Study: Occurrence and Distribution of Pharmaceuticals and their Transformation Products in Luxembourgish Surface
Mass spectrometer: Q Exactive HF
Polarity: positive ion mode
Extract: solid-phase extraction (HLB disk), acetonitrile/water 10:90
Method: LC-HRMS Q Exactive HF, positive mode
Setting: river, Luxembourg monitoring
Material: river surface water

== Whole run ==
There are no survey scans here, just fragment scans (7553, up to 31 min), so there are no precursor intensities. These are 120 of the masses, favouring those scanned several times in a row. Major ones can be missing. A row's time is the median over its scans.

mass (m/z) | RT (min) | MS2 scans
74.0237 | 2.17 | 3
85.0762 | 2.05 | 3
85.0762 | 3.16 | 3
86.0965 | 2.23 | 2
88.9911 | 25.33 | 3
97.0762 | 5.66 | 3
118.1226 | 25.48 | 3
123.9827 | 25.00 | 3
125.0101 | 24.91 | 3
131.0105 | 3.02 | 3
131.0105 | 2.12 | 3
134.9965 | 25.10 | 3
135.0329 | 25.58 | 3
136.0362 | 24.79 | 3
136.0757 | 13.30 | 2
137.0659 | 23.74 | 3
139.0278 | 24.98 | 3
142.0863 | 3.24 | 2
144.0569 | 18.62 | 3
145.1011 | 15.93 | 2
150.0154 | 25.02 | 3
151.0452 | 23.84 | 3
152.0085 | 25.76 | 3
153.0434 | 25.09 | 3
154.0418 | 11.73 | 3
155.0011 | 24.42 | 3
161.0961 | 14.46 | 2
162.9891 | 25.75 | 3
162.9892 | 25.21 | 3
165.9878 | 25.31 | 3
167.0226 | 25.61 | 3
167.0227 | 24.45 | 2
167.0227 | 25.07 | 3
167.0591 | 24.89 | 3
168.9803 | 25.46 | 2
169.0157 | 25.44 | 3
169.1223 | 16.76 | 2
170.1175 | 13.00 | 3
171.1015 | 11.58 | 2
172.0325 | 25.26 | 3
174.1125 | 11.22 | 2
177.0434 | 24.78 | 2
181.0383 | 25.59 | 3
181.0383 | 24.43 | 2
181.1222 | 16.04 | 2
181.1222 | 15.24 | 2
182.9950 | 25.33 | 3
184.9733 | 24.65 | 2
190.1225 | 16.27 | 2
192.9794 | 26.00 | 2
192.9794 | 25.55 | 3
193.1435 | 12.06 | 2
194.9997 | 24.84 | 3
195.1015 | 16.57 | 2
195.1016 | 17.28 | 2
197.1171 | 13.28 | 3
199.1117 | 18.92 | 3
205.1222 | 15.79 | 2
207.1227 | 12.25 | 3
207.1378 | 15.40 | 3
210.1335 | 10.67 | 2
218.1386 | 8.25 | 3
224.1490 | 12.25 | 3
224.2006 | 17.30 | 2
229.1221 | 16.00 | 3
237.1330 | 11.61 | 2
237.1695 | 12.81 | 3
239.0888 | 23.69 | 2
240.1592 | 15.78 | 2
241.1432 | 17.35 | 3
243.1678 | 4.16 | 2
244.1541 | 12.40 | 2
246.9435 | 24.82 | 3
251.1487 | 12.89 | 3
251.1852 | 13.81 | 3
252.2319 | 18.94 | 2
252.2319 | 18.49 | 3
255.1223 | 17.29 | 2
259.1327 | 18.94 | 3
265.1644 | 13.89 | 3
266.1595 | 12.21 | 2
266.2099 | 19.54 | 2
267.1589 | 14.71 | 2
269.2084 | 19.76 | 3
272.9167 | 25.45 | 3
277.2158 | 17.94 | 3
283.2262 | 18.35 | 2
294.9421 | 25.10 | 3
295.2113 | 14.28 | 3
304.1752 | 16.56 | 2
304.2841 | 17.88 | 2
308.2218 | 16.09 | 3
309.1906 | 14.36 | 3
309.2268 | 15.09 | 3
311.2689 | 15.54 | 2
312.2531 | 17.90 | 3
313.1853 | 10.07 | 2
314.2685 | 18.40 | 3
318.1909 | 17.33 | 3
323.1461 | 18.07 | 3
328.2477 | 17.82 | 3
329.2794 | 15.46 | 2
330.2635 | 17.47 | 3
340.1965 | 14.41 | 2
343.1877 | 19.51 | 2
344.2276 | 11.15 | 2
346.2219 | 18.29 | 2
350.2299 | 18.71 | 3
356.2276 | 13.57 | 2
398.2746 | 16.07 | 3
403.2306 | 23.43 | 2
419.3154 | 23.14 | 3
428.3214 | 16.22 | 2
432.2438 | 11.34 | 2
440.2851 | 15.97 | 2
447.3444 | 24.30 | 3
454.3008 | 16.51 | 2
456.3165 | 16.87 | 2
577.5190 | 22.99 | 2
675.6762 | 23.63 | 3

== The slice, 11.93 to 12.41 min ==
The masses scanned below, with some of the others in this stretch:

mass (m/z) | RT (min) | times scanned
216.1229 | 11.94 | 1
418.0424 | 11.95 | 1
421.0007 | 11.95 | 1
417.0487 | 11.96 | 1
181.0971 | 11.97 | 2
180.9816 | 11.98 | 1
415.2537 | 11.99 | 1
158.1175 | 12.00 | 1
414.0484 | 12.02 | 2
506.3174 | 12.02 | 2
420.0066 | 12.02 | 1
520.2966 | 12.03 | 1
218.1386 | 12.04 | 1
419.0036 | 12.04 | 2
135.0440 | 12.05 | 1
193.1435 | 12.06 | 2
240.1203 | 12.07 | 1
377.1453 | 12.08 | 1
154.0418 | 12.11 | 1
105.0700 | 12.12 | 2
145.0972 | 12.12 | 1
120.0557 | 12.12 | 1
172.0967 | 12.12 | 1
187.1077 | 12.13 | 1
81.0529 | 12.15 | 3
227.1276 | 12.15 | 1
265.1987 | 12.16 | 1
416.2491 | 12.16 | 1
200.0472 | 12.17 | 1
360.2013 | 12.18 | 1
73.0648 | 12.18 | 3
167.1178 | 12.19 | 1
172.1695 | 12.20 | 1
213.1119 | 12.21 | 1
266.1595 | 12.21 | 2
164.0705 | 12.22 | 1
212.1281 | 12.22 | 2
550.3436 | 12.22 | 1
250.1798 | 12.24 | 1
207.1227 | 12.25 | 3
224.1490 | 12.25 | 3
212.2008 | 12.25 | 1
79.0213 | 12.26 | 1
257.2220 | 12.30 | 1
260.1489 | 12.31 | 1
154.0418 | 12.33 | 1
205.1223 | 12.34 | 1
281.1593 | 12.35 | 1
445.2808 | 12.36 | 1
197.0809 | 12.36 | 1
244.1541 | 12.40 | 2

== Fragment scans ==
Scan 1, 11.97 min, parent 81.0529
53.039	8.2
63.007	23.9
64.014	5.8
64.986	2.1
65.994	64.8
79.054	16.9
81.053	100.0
Ion formula probably C5H6N+. The selected precursor is its M+1 isotope peak.

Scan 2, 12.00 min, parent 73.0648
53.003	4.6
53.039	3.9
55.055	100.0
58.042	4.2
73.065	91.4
Likely formula C4H8O ([M+H]+, ion C4H9O+).
Chance of each structure for C4H8O [M+H]+: 0.47 Butanone, CCC(C)=O; 0.11 2-methylpropanal, CC(C)C=O; 0.42 not listed
Fragment ions: 55.055 C4H7+ loss of H2O; 73.065 precursor

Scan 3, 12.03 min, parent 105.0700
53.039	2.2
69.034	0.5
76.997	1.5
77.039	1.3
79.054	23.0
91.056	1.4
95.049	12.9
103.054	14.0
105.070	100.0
The ion is C8H9+.

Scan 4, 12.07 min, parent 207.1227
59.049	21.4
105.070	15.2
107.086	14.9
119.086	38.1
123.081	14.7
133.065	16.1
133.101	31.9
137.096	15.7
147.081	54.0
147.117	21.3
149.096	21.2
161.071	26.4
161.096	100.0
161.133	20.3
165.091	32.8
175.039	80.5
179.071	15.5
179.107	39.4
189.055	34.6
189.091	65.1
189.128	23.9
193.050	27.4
Ion formula probably C9H19O5+. Another ion of the same compound would help confirm this.

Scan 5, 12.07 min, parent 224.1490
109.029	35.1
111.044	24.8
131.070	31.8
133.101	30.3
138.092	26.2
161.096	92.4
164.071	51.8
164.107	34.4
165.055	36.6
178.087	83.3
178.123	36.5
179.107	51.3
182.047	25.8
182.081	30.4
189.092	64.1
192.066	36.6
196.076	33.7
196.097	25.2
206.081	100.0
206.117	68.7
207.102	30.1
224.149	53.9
Ion formula probably C9H22NO5+. Another ion of the same compound would help confirm this.

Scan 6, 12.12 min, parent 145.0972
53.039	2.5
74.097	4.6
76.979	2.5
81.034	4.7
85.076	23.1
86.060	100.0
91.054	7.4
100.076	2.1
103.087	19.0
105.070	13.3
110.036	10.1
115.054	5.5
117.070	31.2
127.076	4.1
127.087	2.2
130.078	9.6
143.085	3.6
Neutral losses: C2H2O to 103.087, C2H4O2 to 85.076. Small ions: 103.087 C4H11N2O+, 86.060 C4H8NO+, 85.076 C4H9N2+.

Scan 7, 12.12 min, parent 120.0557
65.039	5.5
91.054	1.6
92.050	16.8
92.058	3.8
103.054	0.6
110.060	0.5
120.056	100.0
The ion is C6H6N3+.

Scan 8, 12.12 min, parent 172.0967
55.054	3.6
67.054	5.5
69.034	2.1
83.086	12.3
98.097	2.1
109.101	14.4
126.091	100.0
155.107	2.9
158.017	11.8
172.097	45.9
Likely formula C8H13NO3 ([M+H]+, ion C8H14NO3+). Class: Carboxylic acids and derivatives.
Fragment ions: 67.054 C5H7+; 83.086 C6H11+ loss of C2H3NO3; 126.091 C7H12NO+ loss of CH2O2; 172.097 precursor

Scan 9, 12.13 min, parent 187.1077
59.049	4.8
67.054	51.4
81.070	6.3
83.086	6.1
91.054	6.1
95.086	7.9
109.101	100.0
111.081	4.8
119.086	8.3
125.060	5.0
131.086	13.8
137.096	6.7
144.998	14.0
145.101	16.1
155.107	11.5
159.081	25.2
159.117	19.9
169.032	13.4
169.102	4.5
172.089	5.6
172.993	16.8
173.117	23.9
Small ions: 137.096 C9H13O+, 125.060 C7H9O2+, 119.086 C9H11+, 109.101 C8H13+, 95.086 C7H11+, 91.054 C7H7+, 83.086 C6H11+, 81.070 C6H9+, 67.054 C5H7+.

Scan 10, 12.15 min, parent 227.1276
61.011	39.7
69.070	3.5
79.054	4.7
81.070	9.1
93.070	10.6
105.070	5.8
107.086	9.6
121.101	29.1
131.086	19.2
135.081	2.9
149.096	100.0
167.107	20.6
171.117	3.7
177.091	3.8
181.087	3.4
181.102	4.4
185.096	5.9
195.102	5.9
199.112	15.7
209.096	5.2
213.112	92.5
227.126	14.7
Likely formula C12H18O4 ([M+H]+, ion C12H19O4+).
Fragment ions: 79.054 C6H7+; 81.070 C6H9+; 93.070 C7H9+; 105.070 C8H9+; 107.086 C8H11+; 121.101 C9H13+; 131.086 C10H11+; 149.096 C10H13O+ loss of C2H6O3; 167.107 C10H15O2+ loss of C2H4O2; 195.102 C11H15O3+ loss of CH4O; 213.112 C11H17O4+ loss of CH2; 227.126 precursor

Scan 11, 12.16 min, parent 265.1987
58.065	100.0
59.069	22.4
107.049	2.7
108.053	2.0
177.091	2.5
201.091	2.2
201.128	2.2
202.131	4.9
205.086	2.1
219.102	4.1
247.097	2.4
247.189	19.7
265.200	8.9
Neutral losses: H2O to 247.189. Small ions: 58.065 C3H8N+.

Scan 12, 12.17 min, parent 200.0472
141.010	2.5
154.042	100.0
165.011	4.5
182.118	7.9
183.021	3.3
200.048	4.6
[M+H]+ of C9H10ClNO2; probably Fenclonine, NC(Cc1ccc(Cl)cc1)C(=O)O or a near isomer. Class: Carboxylic acids and derivatives.
Chance of each structure for C9H10ClNO2 [M+H]+: 0.42 Fenclonine, NC(Cc1ccc(Cl)cc1)C(=O)O; 0.58 not listed
Fragment ions: 154.042 C8H9ClN+ loss of CH2O2; 165.011 C9H6ClO+ loss of H2O + NH3; 200.048 precursor

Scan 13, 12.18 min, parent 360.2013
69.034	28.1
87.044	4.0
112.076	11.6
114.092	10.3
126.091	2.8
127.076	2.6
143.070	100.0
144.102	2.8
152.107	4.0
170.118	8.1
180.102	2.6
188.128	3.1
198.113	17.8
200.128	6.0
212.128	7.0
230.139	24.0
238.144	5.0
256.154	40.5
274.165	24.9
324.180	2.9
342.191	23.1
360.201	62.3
Likely formula C17H29NO7 ([M+H]+, ion C17H30NO7+).
Chance of each structure for C17H29NO7 [M+H]+: 0.14 C=C(C)C(=O)OCC(O)CN(CC(C)O)CC(O)COC(=O)C(=C)C (in silico); 0.86 not listed
Fragment ions: 69.034 C4H5O+; 87.044 C4H7O2+; 112.076 C6H10NO+; 114.092 C6H12NO+; 143.070 C7H11O3+; 152.107 C9H14NO+; 170.118 C9H16NO2+; 198.113 C10H16NO3+; 200.128 C10H18NO3+; 212.128 C11H18NO3+; 230.139 C11H20NO4+; 238.144 C13H20NO3+; 256.154 C13H22NO4+; 274.165 C13H24NO5+ loss of C4H6O2; 342.191 C17H28NO6+ loss of H2O; 360.201 precursor

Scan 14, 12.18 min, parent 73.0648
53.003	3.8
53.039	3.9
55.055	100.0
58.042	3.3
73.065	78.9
Likely formula C4H8O ([M+H]+, ion C4H9O+).
Chance of each structure for C4H8O [M+H]+: 0.47 Butanone, CCC(C)=O; 0.11 2-methylpropanal, CC(C)C=O; 0.42 not listed
Fragment ions: 55.055 C4H7+ loss of H2O; 73.065 precursor

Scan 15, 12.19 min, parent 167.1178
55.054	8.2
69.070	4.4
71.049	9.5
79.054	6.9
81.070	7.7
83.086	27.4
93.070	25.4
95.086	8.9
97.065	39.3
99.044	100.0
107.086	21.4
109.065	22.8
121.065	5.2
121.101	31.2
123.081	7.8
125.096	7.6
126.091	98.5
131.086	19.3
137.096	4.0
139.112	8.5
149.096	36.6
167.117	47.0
Ion formula probably C9H15N2O+.
Fragment ions: 55.054 C4H7+; 69.070 C5H9+ loss of C4H6N2O; 71.049 C4H7O+ loss of C5H8N2; 79.054 C6H7+ loss of C3H8N2O; 81.070 C6H9+ loss of C3H6N2O; 83.086 C6H11+ loss of C3H4N2O; 93.070 C7H9+ loss of C2H6N2O; 95.086 C7H11+ loss of C2H4N2O; 97.065 C6H9O+ loss of C3H6N2; 107.086 C8H11+ loss of CH4N2O; 109.065 C7H9O+ loss of C2H6N2; 121.065 C8H9O+ loss of CH6N2; 123.081 C8H11O+ loss of CH4N2; 125.096 C8H13O+ loss of CH2N2; 126.091 C7H12NO+ loss of C2H3N; 167.117 precursor

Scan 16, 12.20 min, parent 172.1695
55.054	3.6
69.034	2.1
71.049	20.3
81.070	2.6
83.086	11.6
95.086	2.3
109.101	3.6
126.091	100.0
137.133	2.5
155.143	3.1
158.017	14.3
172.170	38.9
The ion is C10H22NO+.

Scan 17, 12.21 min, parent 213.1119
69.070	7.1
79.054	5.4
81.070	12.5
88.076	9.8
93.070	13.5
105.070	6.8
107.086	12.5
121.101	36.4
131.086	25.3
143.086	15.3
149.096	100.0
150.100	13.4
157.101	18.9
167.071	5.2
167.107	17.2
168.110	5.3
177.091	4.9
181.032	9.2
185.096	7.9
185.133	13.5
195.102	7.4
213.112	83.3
The ion is C11H17O4+.
Fragment ions: 69.070 C5H9+; 79.054 C6H7+; 81.070 C6H9+; 93.070 C7H9+; 105.070 C8H9+; 107.086 C8H11+; 121.101 C9H13+ loss of C2H4O4; 131.086 C10H11+; 149.096 C10H13O+ loss of CH2O2 + H2O; 167.071 C9H11O3+ loss of C2H6O; 167.107 C10H15O2+ loss of CH2O2; 177.091 C11H13O2+ loss of 2 H2O; 195.102 C11H15O3+ loss of H2O; 213.112 precursor

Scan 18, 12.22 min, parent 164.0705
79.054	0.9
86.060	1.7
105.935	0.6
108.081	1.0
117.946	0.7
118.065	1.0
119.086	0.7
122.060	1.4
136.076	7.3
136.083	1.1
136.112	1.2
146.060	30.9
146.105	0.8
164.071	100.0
The ion is C9H10NO2+.
Fragment ions: 122.060 C7H8NO+ loss of C2H2O; 136.076 C8H10NO+ loss of CO; 146.060 C9H8NO+ loss of H2O; 164.071 precursor

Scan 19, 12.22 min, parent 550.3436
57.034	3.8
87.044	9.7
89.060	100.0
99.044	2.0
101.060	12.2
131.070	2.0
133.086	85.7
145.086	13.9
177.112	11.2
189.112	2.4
[M+NH4]+ of C23H48O13; a weak lead is OCCOCCOCCOCC(COCCOCCO)(COCCOCCO)COCCOCCO or something close to it.
Fragment ions: 87.044 C4H7O2+; 89.060 C4H9O2+; 101.060 C5H9O2+; 133.086 C6H13O3+; 145.086 C7H13O3+; 177.112 C8H17O4+

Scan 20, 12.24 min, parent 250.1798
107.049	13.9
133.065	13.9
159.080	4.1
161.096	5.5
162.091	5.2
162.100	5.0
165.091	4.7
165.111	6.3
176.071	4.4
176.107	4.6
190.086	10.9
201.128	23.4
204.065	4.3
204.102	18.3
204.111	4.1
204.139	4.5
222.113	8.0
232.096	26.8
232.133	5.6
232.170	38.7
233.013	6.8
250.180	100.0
Tentatively N,O-Didesvenlafaxine, CNCC(c1ccc(O)cc1)C1(O)CCCCC1 (C15H23NO2, [M+H]+).

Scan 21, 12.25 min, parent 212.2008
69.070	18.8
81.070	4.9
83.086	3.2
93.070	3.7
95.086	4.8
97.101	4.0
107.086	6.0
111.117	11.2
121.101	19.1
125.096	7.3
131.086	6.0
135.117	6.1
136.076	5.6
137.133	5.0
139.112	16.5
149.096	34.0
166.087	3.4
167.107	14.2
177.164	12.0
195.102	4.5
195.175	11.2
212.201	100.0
Ion formula probably C13H26NO+. This spectrum alone may not be enough to confirm it.
Fragment ions: 69.070 C5H9+; 81.070 C6H9+; 83.086 C6H11+; 93.070 C7H9+; 95.086 C7H11+; 97.101 C7H13+; 107.086 C8H11+; 111.117 C8H15+; 125.096 C8H13O+ loss of C5H13N; 135.117 C10H15+; 137.133 C10H17+ loss of C3H9NO; 139.112 C9H15O+ loss of C4H11N; 177.164 C13H21+ loss of H2O + NH3; 195.175 C13H23O+ loss of NH3; 212.201 precursor

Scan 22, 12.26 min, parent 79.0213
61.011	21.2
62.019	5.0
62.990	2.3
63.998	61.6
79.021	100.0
Best structure, with high confidence: Dimethyl sulfoxide, C[S+](C)[O-] (C2H6OS, [M+H]+).
Chance of each structure for C2H6OS [M+H]+: 0.90 Dimethyl sulfoxide, C[S+](C)[O-]; 0.10 not listed
Fragment ions: 61.011 C2H5S+ loss of H2O; 79.021 precursor

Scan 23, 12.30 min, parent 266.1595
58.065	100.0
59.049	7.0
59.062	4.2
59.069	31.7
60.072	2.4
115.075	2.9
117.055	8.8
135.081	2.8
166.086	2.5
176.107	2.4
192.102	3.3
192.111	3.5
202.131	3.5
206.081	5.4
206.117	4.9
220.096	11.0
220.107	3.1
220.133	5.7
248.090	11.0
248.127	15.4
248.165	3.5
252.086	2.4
Ion formula probably C11H24NO6+. This spectrum alone may not be enough to confirm it.
Fragment ions: 59.049 C3H7O+; 117.055 C5H9O3+

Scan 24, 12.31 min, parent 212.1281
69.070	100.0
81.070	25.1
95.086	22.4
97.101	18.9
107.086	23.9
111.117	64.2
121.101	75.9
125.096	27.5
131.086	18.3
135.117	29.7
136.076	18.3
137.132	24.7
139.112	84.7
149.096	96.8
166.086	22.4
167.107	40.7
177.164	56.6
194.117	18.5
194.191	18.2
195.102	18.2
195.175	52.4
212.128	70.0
The ion is C11H18NO3+.
Fragment ions: 69.070 C5H9+; 81.070 C6H9+; 95.086 C7H11+; 97.101 C7H13+; 107.086 C8H11+; 111.117 C8H15+; 121.101 C9H13+ loss of C2H5NO3; 125.096 C8H13O+ loss of C3H5NO2; 131.086 C10H11+; 135.117 C10H15+ loss of CH3NO3; 136.076 C8H10NO+ loss of C3H8O2; 137.132 C10H17+ loss of CHNO3; 139.112 C9H15O+ loss of C2H3NO2; 149.096 C10H13O+ loss of CH5NO2; 166.086 C9H12NO2+ loss of C2H6O; 167.107 C10H15O2+ loss of CH3NO; 194.117 C11H16NO2+ loss of H2O; 195.102 C11H15O3+ loss of NH3; 212.128 precursor

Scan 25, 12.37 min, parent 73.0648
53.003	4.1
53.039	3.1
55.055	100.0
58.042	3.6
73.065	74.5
Likely formula C4H8O ([M+H]+, ion C4H9O+).
Chance of each structure for C4H8O [M+H]+: 0.47 Butanone, CCC(C)=O; 0.11 2-methylpropanal, CC(C)C=O; 0.42 not listed
Fragment ions: 55.055 C4H7+ loss of H2O; 73.065 precursor

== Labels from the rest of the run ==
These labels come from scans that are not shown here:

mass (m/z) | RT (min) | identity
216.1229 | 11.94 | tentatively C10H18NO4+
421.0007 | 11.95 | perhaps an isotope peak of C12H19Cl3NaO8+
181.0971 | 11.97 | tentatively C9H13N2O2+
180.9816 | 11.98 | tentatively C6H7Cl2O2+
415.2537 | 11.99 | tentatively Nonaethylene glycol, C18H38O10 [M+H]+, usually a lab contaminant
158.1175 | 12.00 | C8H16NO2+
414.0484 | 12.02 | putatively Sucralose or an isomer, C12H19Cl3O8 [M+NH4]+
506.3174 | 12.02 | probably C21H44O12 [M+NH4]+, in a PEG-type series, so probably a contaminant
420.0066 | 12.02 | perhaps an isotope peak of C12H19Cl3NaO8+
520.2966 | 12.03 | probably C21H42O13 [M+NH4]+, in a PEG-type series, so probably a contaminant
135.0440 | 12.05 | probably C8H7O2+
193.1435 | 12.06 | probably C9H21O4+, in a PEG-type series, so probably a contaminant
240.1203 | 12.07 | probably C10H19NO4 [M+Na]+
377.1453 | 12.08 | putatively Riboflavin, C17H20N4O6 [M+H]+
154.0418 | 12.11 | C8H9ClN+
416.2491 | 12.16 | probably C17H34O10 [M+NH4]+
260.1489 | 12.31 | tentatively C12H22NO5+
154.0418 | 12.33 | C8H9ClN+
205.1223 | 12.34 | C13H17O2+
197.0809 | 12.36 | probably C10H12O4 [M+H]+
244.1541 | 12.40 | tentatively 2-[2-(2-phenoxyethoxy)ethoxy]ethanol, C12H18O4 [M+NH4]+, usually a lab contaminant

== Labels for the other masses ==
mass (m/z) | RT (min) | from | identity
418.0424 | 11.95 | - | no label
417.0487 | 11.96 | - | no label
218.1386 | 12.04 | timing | probably [M+H]+ of the molecule that gives 240.1203 (C10H19NO4)
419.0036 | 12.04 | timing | probably [M+Na]+ of the molecule that gives 414.0484 (putatively Sucralose or an isomer)
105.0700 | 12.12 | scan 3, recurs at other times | probably C8H9+ (perhaps background, or a peak's tail)
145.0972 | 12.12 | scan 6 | no label
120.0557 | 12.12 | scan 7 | probably C6H6N3+
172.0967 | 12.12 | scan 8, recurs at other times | probably C8H13NO3 [M+H]+ (perhaps background, or a peak's tail)
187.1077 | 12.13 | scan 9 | no label
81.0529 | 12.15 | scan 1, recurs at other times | perhaps an isotope peak of C5H6N+ (perhaps background, or a peak's tail)
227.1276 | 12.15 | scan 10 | probably C12H18O4 [M+H]+
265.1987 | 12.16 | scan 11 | no label
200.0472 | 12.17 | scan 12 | likely Fenclonine or an isomer, C9H10ClNO2 [M+H]+, often an added standard
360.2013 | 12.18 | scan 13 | probably C17H29NO7 [M+H]+
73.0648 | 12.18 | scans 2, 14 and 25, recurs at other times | probably C4H8O [M+H]+ (perhaps background, or a peak's tail)
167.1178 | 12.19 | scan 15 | tentatively C9H15N2O+
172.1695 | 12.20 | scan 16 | probably C10H22NO+
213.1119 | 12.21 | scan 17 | C11H17O4+
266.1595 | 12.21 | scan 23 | tentatively C11H24NO6+
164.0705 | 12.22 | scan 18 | C9H10NO2+
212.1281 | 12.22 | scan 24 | C11H18NO3+
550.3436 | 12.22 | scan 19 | tentatively OCCOCCOCCOCC(COCCOCCO)(COCCOCCO)COCCOCCO or an isomer, C23H48O13 [M+NH4]+, usually a lab contaminant
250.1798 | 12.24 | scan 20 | tentatively N,O-Didesvenlafaxine, C15H23NO2 [M+H]+
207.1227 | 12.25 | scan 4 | tentatively C9H19O5+
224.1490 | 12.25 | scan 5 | tentatively C9H22NO5+
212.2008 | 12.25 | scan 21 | tentatively C13H26NO+
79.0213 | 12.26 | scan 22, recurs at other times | Dimethyl sulfoxide, C2H6OS [M+H]+, usually a lab contaminant (perhaps background, or a peak's tail)
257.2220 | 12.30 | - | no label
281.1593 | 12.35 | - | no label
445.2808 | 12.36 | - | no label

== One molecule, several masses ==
- At 12.02 min, 2 masses probably come from one molecule, putatively Sucralose or an isomer (C12H19Cl3O8): 414.0484 [M+NH4]+ and 419.0036 [M+Na]+.
- At 12.07 min, 2 masses probably come from one molecule, C10H19NO4: 240.1203 [M+Na]+ and 218.1386 [M+H]+.